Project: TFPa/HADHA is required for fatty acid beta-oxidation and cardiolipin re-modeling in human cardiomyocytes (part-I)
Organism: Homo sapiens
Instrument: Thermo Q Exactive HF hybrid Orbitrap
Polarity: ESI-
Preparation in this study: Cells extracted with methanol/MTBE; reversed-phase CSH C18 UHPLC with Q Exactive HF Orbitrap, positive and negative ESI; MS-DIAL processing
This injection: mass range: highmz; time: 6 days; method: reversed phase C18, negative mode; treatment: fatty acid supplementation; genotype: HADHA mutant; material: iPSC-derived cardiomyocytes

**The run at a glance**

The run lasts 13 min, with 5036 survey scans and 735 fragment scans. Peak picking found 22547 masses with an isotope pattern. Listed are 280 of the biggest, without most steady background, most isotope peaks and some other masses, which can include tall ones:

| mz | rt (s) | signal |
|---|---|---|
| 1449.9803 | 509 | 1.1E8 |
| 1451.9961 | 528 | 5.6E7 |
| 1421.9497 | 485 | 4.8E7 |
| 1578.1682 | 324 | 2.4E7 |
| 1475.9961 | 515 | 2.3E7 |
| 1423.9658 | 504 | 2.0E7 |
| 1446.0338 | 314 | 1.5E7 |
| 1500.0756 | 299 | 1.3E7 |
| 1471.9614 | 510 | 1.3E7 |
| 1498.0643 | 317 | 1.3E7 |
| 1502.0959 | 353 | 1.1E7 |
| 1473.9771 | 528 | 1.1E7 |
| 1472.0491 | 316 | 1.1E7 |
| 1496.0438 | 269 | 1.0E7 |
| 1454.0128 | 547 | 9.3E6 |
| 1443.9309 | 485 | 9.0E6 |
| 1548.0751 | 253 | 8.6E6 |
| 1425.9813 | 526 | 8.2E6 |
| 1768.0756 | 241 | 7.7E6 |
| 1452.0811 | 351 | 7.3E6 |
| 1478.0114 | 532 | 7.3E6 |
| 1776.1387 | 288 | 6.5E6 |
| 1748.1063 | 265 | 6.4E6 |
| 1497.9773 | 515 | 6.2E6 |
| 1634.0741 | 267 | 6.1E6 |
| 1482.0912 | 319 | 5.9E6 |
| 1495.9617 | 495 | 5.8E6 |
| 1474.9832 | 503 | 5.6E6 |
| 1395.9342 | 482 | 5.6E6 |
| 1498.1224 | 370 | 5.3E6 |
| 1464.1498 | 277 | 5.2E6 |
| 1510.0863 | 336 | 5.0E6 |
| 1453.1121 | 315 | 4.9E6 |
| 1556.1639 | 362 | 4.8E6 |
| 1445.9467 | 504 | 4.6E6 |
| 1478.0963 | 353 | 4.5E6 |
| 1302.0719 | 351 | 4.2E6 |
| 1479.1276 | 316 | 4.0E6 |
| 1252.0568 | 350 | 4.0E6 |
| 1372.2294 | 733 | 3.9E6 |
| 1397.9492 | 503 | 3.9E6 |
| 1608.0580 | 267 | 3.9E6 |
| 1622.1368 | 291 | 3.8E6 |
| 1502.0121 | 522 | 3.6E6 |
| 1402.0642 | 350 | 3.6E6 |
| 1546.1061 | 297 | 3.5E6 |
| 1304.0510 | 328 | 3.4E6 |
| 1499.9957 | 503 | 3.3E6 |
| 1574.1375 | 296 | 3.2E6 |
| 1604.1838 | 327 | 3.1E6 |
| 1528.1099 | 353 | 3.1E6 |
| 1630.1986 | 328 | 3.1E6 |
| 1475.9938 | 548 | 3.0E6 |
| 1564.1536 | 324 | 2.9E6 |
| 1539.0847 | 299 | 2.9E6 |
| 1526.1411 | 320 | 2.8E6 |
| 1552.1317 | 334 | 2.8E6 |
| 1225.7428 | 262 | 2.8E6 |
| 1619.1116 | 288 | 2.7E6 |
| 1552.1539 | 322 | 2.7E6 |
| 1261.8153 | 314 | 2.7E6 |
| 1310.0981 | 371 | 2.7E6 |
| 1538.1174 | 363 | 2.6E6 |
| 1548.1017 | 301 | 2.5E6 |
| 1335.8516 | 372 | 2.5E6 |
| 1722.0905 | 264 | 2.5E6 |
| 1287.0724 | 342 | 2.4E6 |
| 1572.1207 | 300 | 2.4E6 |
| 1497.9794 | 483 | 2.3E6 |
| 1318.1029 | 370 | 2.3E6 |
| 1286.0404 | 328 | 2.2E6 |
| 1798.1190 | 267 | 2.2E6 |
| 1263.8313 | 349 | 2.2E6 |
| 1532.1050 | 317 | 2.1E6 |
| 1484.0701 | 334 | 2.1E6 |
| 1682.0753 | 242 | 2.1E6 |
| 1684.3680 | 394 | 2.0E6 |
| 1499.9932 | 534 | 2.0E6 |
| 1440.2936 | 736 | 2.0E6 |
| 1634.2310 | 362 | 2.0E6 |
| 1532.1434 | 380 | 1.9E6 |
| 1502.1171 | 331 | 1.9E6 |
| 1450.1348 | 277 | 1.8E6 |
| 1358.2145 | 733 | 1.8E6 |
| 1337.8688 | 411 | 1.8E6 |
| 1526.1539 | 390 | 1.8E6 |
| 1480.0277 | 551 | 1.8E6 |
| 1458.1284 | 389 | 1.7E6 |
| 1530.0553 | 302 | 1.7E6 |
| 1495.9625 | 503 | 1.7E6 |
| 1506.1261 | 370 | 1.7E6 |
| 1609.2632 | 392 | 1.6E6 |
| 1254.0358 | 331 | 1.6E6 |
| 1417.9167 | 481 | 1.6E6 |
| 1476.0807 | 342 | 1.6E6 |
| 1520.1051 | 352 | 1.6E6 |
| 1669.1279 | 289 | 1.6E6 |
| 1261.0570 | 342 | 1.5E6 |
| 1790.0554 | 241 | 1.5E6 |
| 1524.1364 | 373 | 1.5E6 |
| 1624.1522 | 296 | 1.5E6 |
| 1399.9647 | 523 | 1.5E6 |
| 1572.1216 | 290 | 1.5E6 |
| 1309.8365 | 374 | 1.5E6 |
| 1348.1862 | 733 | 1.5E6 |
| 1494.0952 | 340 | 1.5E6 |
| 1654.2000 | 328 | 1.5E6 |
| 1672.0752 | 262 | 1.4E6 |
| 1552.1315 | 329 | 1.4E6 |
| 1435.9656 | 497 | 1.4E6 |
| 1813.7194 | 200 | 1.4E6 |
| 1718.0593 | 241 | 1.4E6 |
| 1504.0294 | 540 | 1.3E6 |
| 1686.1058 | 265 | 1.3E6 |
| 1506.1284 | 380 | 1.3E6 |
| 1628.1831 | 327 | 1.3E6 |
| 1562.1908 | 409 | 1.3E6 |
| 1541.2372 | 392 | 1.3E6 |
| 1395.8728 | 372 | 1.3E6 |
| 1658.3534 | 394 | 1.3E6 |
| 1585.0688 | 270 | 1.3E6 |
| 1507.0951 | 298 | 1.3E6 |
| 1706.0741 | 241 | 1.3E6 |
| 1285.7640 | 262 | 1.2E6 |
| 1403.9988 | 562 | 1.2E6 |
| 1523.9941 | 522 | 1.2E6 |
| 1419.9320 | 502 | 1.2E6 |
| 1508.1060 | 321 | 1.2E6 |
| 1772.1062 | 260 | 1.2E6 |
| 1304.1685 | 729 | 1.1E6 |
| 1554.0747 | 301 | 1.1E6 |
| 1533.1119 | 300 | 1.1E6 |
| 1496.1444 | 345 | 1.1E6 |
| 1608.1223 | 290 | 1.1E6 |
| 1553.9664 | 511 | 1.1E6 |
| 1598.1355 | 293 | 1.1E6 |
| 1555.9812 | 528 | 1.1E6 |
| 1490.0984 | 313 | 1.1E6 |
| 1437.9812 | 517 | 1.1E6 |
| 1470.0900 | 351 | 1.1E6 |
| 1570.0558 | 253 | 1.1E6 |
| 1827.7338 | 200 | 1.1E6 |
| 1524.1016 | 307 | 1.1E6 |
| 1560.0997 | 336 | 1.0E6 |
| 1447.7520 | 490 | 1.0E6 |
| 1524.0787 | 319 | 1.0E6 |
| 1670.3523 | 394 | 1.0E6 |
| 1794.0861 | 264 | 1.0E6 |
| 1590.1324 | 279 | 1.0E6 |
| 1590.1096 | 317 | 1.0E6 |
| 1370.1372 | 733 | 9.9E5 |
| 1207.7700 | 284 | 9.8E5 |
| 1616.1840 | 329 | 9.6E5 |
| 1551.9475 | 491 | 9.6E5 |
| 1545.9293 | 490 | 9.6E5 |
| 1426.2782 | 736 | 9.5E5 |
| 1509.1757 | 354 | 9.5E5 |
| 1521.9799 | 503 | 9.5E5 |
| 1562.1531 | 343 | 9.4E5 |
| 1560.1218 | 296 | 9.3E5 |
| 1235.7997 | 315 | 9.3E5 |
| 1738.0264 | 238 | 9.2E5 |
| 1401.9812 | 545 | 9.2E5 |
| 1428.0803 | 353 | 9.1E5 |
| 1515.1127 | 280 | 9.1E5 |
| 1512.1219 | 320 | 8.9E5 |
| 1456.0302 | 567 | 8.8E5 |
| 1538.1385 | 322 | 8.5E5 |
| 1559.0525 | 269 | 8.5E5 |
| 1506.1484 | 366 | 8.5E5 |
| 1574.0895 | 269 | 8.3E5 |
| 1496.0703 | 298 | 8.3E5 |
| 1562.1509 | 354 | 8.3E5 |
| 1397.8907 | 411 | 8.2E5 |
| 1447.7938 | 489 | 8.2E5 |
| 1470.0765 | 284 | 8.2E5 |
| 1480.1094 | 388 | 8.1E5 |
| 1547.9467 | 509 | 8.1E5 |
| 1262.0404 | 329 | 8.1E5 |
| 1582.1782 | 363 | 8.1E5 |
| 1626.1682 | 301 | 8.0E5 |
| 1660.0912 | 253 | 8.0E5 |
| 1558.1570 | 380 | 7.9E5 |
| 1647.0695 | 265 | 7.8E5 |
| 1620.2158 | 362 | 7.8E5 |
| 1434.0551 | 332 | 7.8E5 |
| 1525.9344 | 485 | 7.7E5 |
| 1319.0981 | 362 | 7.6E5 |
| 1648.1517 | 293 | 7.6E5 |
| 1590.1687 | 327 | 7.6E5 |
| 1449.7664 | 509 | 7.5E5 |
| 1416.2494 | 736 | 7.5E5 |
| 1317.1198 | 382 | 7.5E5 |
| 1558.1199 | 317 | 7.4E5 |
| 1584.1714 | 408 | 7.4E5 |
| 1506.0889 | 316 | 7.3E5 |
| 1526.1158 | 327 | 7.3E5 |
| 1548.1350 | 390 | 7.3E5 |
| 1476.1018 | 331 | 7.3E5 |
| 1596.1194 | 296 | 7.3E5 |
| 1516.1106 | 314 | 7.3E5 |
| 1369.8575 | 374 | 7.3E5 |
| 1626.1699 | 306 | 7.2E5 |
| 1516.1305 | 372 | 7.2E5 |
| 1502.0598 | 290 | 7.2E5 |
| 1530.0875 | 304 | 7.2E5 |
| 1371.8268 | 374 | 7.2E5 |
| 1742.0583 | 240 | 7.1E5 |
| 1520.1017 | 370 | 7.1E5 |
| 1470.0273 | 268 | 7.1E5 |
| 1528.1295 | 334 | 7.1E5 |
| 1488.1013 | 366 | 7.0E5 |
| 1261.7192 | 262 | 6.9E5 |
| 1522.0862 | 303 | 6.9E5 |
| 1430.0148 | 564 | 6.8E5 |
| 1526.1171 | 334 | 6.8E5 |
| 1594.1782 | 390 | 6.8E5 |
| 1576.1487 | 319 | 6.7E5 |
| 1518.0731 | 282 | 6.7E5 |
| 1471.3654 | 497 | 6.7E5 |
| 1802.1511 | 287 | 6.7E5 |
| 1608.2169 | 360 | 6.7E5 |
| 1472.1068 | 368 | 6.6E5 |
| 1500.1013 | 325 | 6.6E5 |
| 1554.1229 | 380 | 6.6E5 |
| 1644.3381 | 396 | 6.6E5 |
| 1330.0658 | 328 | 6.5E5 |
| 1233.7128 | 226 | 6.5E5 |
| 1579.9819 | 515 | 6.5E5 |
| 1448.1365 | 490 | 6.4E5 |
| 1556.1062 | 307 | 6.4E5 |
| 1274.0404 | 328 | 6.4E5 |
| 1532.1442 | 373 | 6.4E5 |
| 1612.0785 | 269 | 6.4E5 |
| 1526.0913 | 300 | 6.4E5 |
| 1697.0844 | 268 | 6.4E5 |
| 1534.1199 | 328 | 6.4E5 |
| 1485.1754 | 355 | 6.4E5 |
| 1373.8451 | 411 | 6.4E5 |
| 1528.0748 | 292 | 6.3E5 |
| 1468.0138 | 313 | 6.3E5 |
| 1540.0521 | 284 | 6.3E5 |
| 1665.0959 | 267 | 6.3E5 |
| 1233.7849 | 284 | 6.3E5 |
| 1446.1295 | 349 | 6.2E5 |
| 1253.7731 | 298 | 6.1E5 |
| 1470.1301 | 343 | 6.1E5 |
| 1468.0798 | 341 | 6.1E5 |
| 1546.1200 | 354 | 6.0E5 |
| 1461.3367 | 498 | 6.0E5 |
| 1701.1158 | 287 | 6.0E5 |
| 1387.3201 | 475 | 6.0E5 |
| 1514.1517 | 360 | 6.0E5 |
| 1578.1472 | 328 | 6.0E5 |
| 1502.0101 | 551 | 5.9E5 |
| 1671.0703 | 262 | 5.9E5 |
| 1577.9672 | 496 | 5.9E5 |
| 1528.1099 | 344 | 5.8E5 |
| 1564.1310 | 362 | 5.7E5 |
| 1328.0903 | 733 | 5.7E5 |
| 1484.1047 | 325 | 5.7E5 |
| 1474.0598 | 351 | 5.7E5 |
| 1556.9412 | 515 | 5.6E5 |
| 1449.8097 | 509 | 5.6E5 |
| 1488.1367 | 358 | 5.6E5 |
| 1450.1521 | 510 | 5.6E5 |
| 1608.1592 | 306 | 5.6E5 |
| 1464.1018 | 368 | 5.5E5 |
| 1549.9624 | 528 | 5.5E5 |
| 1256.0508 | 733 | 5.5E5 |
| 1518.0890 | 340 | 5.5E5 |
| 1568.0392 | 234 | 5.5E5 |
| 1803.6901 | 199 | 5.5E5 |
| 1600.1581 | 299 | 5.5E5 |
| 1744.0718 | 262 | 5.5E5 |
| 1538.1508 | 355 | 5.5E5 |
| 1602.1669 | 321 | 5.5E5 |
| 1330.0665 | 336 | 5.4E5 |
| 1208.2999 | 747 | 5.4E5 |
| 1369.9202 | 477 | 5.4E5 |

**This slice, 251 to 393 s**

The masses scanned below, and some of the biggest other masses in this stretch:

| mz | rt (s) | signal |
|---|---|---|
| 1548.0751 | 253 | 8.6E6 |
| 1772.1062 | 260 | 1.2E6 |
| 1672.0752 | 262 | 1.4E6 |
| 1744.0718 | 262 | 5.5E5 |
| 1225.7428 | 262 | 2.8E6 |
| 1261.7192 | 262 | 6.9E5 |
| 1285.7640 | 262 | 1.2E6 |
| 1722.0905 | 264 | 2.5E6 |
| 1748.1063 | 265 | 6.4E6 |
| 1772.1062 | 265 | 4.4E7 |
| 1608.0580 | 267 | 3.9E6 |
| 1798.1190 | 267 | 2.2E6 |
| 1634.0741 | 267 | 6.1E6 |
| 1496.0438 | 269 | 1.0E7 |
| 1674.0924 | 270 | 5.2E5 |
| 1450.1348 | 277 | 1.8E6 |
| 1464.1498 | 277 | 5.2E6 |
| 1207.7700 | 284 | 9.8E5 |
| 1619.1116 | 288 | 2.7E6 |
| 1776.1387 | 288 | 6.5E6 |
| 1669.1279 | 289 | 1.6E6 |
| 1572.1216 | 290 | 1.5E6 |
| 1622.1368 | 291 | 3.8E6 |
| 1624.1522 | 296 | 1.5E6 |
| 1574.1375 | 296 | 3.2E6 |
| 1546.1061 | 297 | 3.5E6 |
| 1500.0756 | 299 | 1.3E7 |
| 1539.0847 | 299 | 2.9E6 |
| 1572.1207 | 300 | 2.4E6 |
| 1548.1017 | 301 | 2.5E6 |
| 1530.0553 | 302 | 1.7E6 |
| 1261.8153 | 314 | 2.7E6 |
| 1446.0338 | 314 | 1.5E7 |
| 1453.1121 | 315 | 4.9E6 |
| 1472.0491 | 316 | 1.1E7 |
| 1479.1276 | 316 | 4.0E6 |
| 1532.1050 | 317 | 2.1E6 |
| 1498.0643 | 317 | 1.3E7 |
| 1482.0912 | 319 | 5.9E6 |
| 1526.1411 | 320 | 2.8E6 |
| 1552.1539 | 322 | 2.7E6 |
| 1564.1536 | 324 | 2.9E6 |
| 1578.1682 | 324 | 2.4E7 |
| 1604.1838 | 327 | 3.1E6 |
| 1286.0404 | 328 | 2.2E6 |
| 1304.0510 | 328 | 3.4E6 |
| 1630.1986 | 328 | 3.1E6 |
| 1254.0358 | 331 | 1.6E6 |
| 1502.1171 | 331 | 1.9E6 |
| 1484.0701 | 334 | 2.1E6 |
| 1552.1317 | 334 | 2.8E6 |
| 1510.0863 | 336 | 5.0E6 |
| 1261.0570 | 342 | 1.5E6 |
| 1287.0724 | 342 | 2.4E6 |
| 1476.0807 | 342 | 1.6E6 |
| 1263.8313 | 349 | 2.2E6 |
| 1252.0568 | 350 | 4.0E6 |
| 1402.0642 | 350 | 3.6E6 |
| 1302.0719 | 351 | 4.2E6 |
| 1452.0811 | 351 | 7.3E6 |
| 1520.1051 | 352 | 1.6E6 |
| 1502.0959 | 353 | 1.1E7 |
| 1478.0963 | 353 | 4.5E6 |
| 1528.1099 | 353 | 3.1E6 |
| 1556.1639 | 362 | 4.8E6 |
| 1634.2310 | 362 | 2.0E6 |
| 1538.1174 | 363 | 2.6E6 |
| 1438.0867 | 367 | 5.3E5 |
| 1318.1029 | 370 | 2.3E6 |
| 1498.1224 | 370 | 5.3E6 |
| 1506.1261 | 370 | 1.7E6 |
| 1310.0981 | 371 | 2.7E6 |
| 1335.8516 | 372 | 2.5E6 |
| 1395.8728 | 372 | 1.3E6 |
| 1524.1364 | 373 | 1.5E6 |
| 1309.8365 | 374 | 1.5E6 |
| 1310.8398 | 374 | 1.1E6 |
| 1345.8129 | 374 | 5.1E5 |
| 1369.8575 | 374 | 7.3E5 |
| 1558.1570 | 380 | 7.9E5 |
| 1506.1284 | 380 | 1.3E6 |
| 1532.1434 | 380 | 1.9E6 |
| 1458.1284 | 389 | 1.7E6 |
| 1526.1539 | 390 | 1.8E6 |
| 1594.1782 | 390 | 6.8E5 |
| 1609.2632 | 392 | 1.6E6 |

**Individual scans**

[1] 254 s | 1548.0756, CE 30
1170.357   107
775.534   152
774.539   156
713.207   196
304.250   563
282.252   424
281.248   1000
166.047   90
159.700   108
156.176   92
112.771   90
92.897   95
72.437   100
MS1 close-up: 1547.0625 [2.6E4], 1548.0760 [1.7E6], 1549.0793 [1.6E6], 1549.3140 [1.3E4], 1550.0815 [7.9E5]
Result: Ion formula probably C84H157O20P2-. Another ion of the same compound would help confirm this. Much of the strong signal is not assigned to this ion.

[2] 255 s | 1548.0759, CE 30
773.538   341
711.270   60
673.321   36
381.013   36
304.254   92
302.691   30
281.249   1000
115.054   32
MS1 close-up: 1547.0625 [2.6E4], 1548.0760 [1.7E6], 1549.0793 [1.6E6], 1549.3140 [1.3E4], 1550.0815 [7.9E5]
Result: Ion formula probably C84H157O20P2-.

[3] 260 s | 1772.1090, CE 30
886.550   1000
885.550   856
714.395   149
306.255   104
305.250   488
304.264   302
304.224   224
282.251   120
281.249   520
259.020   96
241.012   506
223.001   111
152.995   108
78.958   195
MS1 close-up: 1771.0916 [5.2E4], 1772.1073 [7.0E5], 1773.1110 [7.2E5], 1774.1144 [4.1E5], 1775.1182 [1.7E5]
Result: Composition C94H165O26P2-; not identified further. Another ion of the same compound would help confirm this.

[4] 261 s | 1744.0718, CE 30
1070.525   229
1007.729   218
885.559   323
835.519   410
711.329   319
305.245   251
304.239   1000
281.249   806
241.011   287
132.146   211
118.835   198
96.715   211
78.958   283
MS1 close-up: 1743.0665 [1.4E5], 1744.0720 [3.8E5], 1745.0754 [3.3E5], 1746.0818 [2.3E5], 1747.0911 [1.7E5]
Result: Ion formula probably C92H161O26P2-. Another ion of the same compound would help confirm this.

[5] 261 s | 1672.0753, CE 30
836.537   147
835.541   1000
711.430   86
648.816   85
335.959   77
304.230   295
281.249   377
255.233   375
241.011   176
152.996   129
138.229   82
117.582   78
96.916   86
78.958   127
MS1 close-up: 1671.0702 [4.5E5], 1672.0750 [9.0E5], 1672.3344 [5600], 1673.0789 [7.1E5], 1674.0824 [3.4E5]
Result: Ion formula probably C86H161O26P2-. Another ion of the same compound would help confirm this.

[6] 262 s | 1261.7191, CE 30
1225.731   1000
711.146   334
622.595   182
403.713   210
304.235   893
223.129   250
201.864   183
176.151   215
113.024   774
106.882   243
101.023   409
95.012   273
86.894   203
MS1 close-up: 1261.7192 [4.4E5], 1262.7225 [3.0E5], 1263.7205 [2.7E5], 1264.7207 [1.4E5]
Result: Composition C60H110ClN2O23-; not identified further. Another ion of the same compound would help confirm this.

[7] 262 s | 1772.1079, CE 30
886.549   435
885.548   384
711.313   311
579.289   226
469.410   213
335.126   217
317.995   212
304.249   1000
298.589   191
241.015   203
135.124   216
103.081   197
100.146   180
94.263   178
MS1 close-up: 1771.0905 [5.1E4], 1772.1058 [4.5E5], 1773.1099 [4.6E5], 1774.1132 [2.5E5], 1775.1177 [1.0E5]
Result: Ion formula probably C94H165O26P2-. Another ion of the same compound would help confirm this. Much of the strong signal is not assigned to this ion.

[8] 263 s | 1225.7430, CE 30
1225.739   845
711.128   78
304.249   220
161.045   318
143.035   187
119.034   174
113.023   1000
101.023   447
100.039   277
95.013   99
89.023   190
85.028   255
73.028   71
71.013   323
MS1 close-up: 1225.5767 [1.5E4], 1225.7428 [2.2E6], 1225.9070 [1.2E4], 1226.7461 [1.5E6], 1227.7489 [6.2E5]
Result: Elutes with scan 6, and the two masses fit one molecule, C60H110N2O23, as [M+Cl]- there and [M-H]- here. The ion is then C60H109N2O23-.

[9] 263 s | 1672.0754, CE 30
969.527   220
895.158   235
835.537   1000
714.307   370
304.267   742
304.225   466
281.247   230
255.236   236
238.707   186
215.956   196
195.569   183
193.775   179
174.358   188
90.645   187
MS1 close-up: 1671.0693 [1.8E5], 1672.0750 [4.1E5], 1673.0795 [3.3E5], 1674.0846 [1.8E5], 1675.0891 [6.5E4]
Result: Ion formula probably C86H161O26P2-. Another ion of the same compound would help confirm this. Much of the strong signal is not assigned to this ion.

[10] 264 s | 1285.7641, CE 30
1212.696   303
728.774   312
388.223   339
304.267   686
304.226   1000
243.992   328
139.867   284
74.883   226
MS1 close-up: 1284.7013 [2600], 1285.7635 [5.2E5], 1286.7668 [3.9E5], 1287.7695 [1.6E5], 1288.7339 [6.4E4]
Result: Appears at about the same time as scan 6, and together they fit one molecule, C60H110N2O23, as [M+Cl]- there and [M+CH3COO]- here. That would make the ion C62H113N2O25-.

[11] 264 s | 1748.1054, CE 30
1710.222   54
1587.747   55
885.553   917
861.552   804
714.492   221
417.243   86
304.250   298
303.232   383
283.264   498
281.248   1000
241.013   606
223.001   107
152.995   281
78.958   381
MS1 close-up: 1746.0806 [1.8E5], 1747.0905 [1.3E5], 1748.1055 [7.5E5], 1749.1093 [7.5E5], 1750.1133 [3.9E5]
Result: A weak lead: PI 37:3, C46H83O13P, [2M-H]-. Another ion of the same compound would help confirm this.

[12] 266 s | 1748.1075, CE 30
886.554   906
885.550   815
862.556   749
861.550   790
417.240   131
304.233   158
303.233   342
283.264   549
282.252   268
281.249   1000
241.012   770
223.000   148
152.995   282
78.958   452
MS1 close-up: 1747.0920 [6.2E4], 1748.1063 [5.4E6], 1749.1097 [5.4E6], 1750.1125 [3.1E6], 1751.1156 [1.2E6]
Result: Ion formula probably C92H165O26P2-. Another ion of the same compound would help confirm this.

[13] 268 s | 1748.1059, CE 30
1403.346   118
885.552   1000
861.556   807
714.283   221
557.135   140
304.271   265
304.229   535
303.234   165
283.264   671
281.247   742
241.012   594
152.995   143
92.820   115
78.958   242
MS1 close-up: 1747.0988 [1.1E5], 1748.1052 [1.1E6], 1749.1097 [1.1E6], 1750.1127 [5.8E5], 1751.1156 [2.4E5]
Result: Ion formula probably C92H165O26P2-. Another ion of the same compound would help confirm this. Much of the strong signal is not assigned to this ion.

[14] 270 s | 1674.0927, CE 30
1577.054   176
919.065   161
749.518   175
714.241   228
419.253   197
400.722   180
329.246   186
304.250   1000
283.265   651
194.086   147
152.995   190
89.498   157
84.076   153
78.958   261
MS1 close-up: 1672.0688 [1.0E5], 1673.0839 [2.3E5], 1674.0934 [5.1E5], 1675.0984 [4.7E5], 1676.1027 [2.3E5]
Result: Likely the lipid PS 40:5 (C46H80NO10P, [2M-H]-). Another ion of the same compound would help confirm this.

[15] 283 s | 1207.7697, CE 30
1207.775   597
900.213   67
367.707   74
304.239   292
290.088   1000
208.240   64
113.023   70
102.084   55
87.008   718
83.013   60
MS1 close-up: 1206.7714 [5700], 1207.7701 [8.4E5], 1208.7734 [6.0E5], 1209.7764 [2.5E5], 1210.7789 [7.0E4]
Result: [M-H]- of C61H112N2O21; a weak lead is GM3 d20:1/18:0, CCCCCCCCCCCCCCCC=CC(O)C(COC1OC(CO)C(OC2OC(CO)C(O)C(OC3(C(=O)O)CC(O)C(NC(C)=O)C(C(O)C(O)CO)O3)C2O)C(O)C1O)NC(=O)CCCCCCCCCCCCCCCCC or something close to it.
Possible structures for C61H112N2O21 [M-H]- (probability): GM3 d20:1/18:0, CCCCCCCCCCCCCCCC=CC(O)C(COC1OC(CO)C(OC2OC(CO)C(O)C(OC3(C(=O)O)CC(O)C(NC(C)=O)C(C(O)C(O)CO)O3)C2O)C(O)C1O)NC(=O)CCCCCCCCCCCCCCCCC (0.10); GM3 d18:1/20:0, CCCCCCCCCCCCCC=CC(O)C(COC1OC(CO)C(OC2OC(CO)C(O)C(OC3(C(=O)O)CC(O)C(NC(C)=O)C(C(O)C(O)CO)O3)C2O)C(O)C1O)NC(=O)CCCCCCCCCCCCCCCCCCC (0.07); other (0.83)

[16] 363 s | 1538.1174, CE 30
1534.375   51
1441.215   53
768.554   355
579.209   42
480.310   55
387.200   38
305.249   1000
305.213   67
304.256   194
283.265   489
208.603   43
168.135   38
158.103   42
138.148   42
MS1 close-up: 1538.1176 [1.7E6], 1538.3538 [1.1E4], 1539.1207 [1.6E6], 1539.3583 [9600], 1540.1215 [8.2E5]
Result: Composition C86H159N2O16P2-; not identified further. Another ion of the same compound would help confirm this.

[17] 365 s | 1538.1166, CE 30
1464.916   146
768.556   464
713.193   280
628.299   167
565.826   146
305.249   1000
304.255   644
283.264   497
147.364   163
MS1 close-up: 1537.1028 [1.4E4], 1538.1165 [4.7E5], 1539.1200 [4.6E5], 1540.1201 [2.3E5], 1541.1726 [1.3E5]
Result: Ion formula probably C86H159N2O16P2-. Another ion of the same compound would help confirm this.

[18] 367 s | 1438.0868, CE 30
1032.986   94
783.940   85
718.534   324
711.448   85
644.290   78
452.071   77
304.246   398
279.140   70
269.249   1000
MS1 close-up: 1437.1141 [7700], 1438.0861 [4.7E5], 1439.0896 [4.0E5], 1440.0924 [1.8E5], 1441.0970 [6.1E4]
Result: Likely the lipid PE 34:0 (C39H78NO8P, [2M-H]-). Another ion of the same compound would help confirm this.

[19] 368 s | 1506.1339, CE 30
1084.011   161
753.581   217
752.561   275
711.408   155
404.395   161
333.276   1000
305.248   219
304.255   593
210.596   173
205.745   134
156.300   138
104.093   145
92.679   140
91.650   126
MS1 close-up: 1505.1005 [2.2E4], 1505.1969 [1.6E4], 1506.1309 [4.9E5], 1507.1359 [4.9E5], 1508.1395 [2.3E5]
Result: Ion formula probably C86H159N2O14P2-. Another ion of the same compound would help confirm this.

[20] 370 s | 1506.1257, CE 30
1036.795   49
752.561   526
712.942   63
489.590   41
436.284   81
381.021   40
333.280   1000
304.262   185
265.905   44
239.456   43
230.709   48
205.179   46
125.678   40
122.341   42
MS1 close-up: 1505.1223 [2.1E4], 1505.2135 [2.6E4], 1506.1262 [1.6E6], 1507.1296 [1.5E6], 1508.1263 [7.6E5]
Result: Likely the lipid PE O-38:4 (C43H80NO7P, [2M-H]-). Another ion of the same compound would help confirm this.

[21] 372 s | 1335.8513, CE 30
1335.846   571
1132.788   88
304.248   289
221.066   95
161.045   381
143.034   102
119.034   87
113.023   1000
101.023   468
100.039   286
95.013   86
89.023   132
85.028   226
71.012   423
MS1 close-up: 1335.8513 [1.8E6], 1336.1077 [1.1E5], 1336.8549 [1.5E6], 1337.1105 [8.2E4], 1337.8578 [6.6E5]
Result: C68H123N2O23-; most likely C68H124N2O23 as [M-H]-. No structure assigned.

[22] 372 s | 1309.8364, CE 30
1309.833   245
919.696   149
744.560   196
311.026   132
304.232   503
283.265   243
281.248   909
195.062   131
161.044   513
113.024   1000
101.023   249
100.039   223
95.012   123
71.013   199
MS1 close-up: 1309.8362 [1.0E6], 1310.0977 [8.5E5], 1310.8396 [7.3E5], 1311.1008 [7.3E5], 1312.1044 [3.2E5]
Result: Ion formula probably C66H121N2O23-.

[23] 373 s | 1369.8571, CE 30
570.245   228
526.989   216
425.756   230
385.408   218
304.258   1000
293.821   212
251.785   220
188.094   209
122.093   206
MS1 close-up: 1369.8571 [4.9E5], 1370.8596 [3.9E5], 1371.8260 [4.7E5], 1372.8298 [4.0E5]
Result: Comes out with scan 22, and together they fit one molecule, C66H122N2O23, as [M-H]- there and [M+CH3COO]- here. That would make the ion C68H125N2O25-.

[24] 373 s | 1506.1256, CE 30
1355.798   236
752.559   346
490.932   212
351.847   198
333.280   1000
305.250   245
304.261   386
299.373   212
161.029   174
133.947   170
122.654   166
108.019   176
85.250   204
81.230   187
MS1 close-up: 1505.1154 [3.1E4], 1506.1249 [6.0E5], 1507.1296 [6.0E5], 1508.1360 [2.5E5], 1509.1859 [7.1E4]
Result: Composition C86H159N2O14P2-; not identified further. Another ion of the same compound would help confirm this.

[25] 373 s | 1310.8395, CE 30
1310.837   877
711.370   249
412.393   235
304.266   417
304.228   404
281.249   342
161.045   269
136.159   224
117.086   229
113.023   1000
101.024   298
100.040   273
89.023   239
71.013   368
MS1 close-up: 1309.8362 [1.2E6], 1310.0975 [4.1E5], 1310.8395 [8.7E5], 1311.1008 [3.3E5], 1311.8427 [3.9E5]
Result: Ion formula probably C66H121N2O23-. What was isolated is the M+1 isotope of that ion.

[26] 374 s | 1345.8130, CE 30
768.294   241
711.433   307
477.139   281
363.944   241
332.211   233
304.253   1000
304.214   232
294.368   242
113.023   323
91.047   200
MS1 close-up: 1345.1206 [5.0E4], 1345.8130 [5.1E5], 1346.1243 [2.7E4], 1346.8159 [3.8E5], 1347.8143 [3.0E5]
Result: Appears at about the same time as scan 22, and together they fit one molecule, C66H122N2O23, as [M-H]- there and [M+Cl]- here. So this ion is probably C66H122ClN2O23-.

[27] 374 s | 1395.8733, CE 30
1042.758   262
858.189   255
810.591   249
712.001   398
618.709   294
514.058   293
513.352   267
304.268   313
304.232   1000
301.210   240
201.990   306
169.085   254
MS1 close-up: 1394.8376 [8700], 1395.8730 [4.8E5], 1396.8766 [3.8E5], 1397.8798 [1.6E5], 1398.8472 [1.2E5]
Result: Elutes with scan 21, and the two masses fit one molecule, C68H124N2O23, as [M-H]- there and [M+CH3COO]- here. That would make the ion C70H127N2O25-.

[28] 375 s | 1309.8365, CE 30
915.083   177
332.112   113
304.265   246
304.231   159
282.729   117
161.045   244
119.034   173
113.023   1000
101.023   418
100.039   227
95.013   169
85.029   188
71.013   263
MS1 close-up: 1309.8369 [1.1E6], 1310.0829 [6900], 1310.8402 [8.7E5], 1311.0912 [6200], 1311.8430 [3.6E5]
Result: Comes out with scan 26, and the two masses fit one molecule, C66H122N2O23, as [M+Cl]- there and [M-H]- here. The ion is then C66H121N2O23-.

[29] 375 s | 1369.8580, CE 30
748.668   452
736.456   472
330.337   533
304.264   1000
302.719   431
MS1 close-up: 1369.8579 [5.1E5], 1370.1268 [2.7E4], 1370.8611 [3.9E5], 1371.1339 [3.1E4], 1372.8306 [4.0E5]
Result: Comes out with scan 26, and the two masses fit one molecule, C66H122N2O23, as [M+Cl]- there and [M+CH3COO]- here. So this ion is probably C68H125N2O25-.

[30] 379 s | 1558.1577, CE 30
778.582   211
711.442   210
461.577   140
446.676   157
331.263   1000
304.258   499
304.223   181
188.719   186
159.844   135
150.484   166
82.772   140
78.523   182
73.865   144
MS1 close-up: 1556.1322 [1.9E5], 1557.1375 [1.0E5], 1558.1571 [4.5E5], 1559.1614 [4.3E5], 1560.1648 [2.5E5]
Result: Ion formula probably C90H163N2O14P2-. Another ion of the same compound would help confirm this. Much of the strong signal is not assigned to this ion.

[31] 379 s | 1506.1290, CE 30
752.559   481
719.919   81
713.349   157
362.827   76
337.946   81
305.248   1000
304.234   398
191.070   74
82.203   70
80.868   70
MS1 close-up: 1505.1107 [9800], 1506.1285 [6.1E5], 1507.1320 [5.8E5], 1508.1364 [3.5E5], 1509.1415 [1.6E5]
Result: Ion formula probably C86H159N2O14P2-. Another ion of the same compound would help confirm this.

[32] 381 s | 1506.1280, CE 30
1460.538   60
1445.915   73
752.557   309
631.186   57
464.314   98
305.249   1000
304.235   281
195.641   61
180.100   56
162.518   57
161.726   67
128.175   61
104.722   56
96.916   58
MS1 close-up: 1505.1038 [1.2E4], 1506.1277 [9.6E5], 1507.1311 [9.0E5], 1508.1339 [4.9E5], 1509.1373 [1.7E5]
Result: Likely the lipid PE O-38:4 (C43H80NO7P, [2M-H]-). Another ion of the same compound would help confirm this.

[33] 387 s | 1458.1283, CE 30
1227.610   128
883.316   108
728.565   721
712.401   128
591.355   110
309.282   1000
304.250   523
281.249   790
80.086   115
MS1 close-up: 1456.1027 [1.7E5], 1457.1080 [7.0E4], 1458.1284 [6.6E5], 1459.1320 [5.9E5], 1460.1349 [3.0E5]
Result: Ion formula probably C82H159N2O14P2-. Another ion of the same compound would help confirm this.

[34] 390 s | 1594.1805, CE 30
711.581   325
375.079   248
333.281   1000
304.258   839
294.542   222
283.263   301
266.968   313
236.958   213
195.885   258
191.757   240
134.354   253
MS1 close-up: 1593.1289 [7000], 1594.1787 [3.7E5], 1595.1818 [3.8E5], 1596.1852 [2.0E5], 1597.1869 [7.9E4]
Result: Ion formula probably C90H167N2O16P2-. Another ion of the same compound would help confirm this. Much of the strong signal is not assigned to this ion.

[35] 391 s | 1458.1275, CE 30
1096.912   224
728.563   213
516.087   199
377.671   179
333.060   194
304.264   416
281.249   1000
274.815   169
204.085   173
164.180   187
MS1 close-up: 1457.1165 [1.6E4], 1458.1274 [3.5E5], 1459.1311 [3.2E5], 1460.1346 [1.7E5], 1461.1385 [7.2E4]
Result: Likely the lipid PE O-36:2 (C41H80NO7P, [2M-H]-). Another ion of the same compound would help confirm this.

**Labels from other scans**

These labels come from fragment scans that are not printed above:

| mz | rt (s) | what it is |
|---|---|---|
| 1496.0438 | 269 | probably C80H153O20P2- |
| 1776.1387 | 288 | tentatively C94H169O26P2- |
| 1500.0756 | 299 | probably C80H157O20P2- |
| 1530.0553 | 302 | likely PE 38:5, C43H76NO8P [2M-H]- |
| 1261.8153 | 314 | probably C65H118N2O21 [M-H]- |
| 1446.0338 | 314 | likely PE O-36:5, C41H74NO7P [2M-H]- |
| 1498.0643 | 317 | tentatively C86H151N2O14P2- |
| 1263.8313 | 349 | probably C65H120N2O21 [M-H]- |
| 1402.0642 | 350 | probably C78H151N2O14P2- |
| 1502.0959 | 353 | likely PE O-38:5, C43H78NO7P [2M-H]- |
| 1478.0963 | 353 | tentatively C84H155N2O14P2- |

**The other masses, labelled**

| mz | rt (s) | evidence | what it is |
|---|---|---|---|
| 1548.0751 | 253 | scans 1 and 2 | tentatively C84H157O20P2- (the spectrum may be mixed) |
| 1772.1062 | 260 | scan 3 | probably C94H165O26P2- |
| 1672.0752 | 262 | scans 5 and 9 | tentatively C86H161O26P2- |
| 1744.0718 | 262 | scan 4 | tentatively C92H161O26P2- |
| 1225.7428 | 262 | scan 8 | probably C60H109N2O23-, which with 1285.7640 and 1261.7192 fits [M-H]- of C60H110N2O23 |
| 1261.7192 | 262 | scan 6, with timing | probably [M+Cl]- of the molecule that gives 1225.7428 (C60H110N2O23) |
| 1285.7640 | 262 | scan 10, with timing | probably [M+CH3COO]- of the molecule that gives 1225.7428 (C60H110N2O23) |
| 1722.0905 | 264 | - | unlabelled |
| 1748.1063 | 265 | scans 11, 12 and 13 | tentatively PI 37:3, C46H83O13P [2M-H]- |
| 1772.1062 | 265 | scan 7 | tentatively C94H165O26P2- (the spectrum may be mixed) |
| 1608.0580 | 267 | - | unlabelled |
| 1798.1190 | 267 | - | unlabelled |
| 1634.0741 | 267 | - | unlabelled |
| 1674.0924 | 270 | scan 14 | likely PS 40:5, C46H80NO10P [2M-H]- |
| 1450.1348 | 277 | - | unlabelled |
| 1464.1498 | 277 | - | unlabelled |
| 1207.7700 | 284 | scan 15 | tentatively GM3 d20:1/18:0 or an isomer, C61H112N2O21 [M-H]- |
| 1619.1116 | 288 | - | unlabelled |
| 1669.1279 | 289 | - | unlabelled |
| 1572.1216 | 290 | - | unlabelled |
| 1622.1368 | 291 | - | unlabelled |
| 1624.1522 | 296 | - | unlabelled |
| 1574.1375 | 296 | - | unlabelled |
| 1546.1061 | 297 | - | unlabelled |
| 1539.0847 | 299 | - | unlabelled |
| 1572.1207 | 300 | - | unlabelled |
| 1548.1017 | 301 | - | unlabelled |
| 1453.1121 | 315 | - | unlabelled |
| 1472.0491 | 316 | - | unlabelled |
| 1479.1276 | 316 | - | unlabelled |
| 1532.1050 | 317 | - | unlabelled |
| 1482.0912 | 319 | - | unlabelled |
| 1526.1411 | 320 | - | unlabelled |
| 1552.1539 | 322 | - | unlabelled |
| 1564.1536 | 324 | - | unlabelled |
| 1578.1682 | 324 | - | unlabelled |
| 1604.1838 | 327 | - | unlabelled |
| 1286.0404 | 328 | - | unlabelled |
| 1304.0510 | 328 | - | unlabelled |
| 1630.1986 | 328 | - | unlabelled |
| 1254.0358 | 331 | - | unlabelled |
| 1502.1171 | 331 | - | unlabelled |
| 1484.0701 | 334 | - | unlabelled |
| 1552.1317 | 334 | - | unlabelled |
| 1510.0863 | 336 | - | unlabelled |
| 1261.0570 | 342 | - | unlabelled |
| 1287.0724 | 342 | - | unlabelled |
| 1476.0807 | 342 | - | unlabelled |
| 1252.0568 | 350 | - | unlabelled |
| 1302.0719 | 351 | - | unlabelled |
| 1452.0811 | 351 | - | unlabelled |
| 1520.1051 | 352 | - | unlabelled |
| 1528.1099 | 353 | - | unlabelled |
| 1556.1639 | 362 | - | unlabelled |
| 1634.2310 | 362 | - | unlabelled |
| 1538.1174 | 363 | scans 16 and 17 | probably C86H159N2O16P2- |
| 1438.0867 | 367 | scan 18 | likely PE 34:0, C39H78NO8P [2M-H]- |
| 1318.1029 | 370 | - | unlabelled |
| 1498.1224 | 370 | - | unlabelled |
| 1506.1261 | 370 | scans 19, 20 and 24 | likely PE O-38:4, C43H80NO7P [2M-H]- |
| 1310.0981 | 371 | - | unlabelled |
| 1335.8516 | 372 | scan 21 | probably C68H124N2O23 [M-H]- |
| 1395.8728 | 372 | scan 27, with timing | probably [M+CH3COO]- of the molecule that gives 1335.8516 (C68H124N2O23) |
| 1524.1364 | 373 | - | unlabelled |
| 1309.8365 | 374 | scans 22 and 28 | probably C66H122N2O23 [M-H]- |
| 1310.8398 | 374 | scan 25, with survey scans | probably an isotope peak of 1309.8365 |
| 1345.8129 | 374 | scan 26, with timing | probably [M+Cl]- of the molecule that gives 1309.8365 (C66H122N2O23) |
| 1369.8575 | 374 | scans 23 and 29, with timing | probably [M+CH3COO]- of the molecule that gives 1309.8365 (C66H122N2O23) |
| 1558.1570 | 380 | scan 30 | tentatively C90H163N2O14P2- (the spectrum may be mixed) |
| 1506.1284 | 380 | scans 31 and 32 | likely PE O-38:4, C43H80NO7P [2M-H]- |
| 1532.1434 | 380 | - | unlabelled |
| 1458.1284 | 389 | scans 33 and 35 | likely PE O-36:2, C41H80NO7P [2M-H]- |
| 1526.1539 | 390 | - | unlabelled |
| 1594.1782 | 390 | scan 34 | tentatively C90H167N2O16P2- (the spectrum may be mixed) |
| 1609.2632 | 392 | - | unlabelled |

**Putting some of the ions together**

- At 262 s, 3 masses probably come from one molecule, C60H110N2O23: 1225.7428 [M-H]-, 1285.7640 [M+CH3COO]- and 1261.7192 [M+Cl]-.
- At 372 s, 2 masses probably come from one molecule, C68H124N2O23: 1335.8516 [M-H]- and 1395.8728 [M+CH3COO]-.
- At 374 s, 3 masses probably come from one molecule, C66H122N2O23: 1309.8365 [M-H]-, 1369.8575 [M+CH3COO]- and 1345.8129 [M+Cl]-.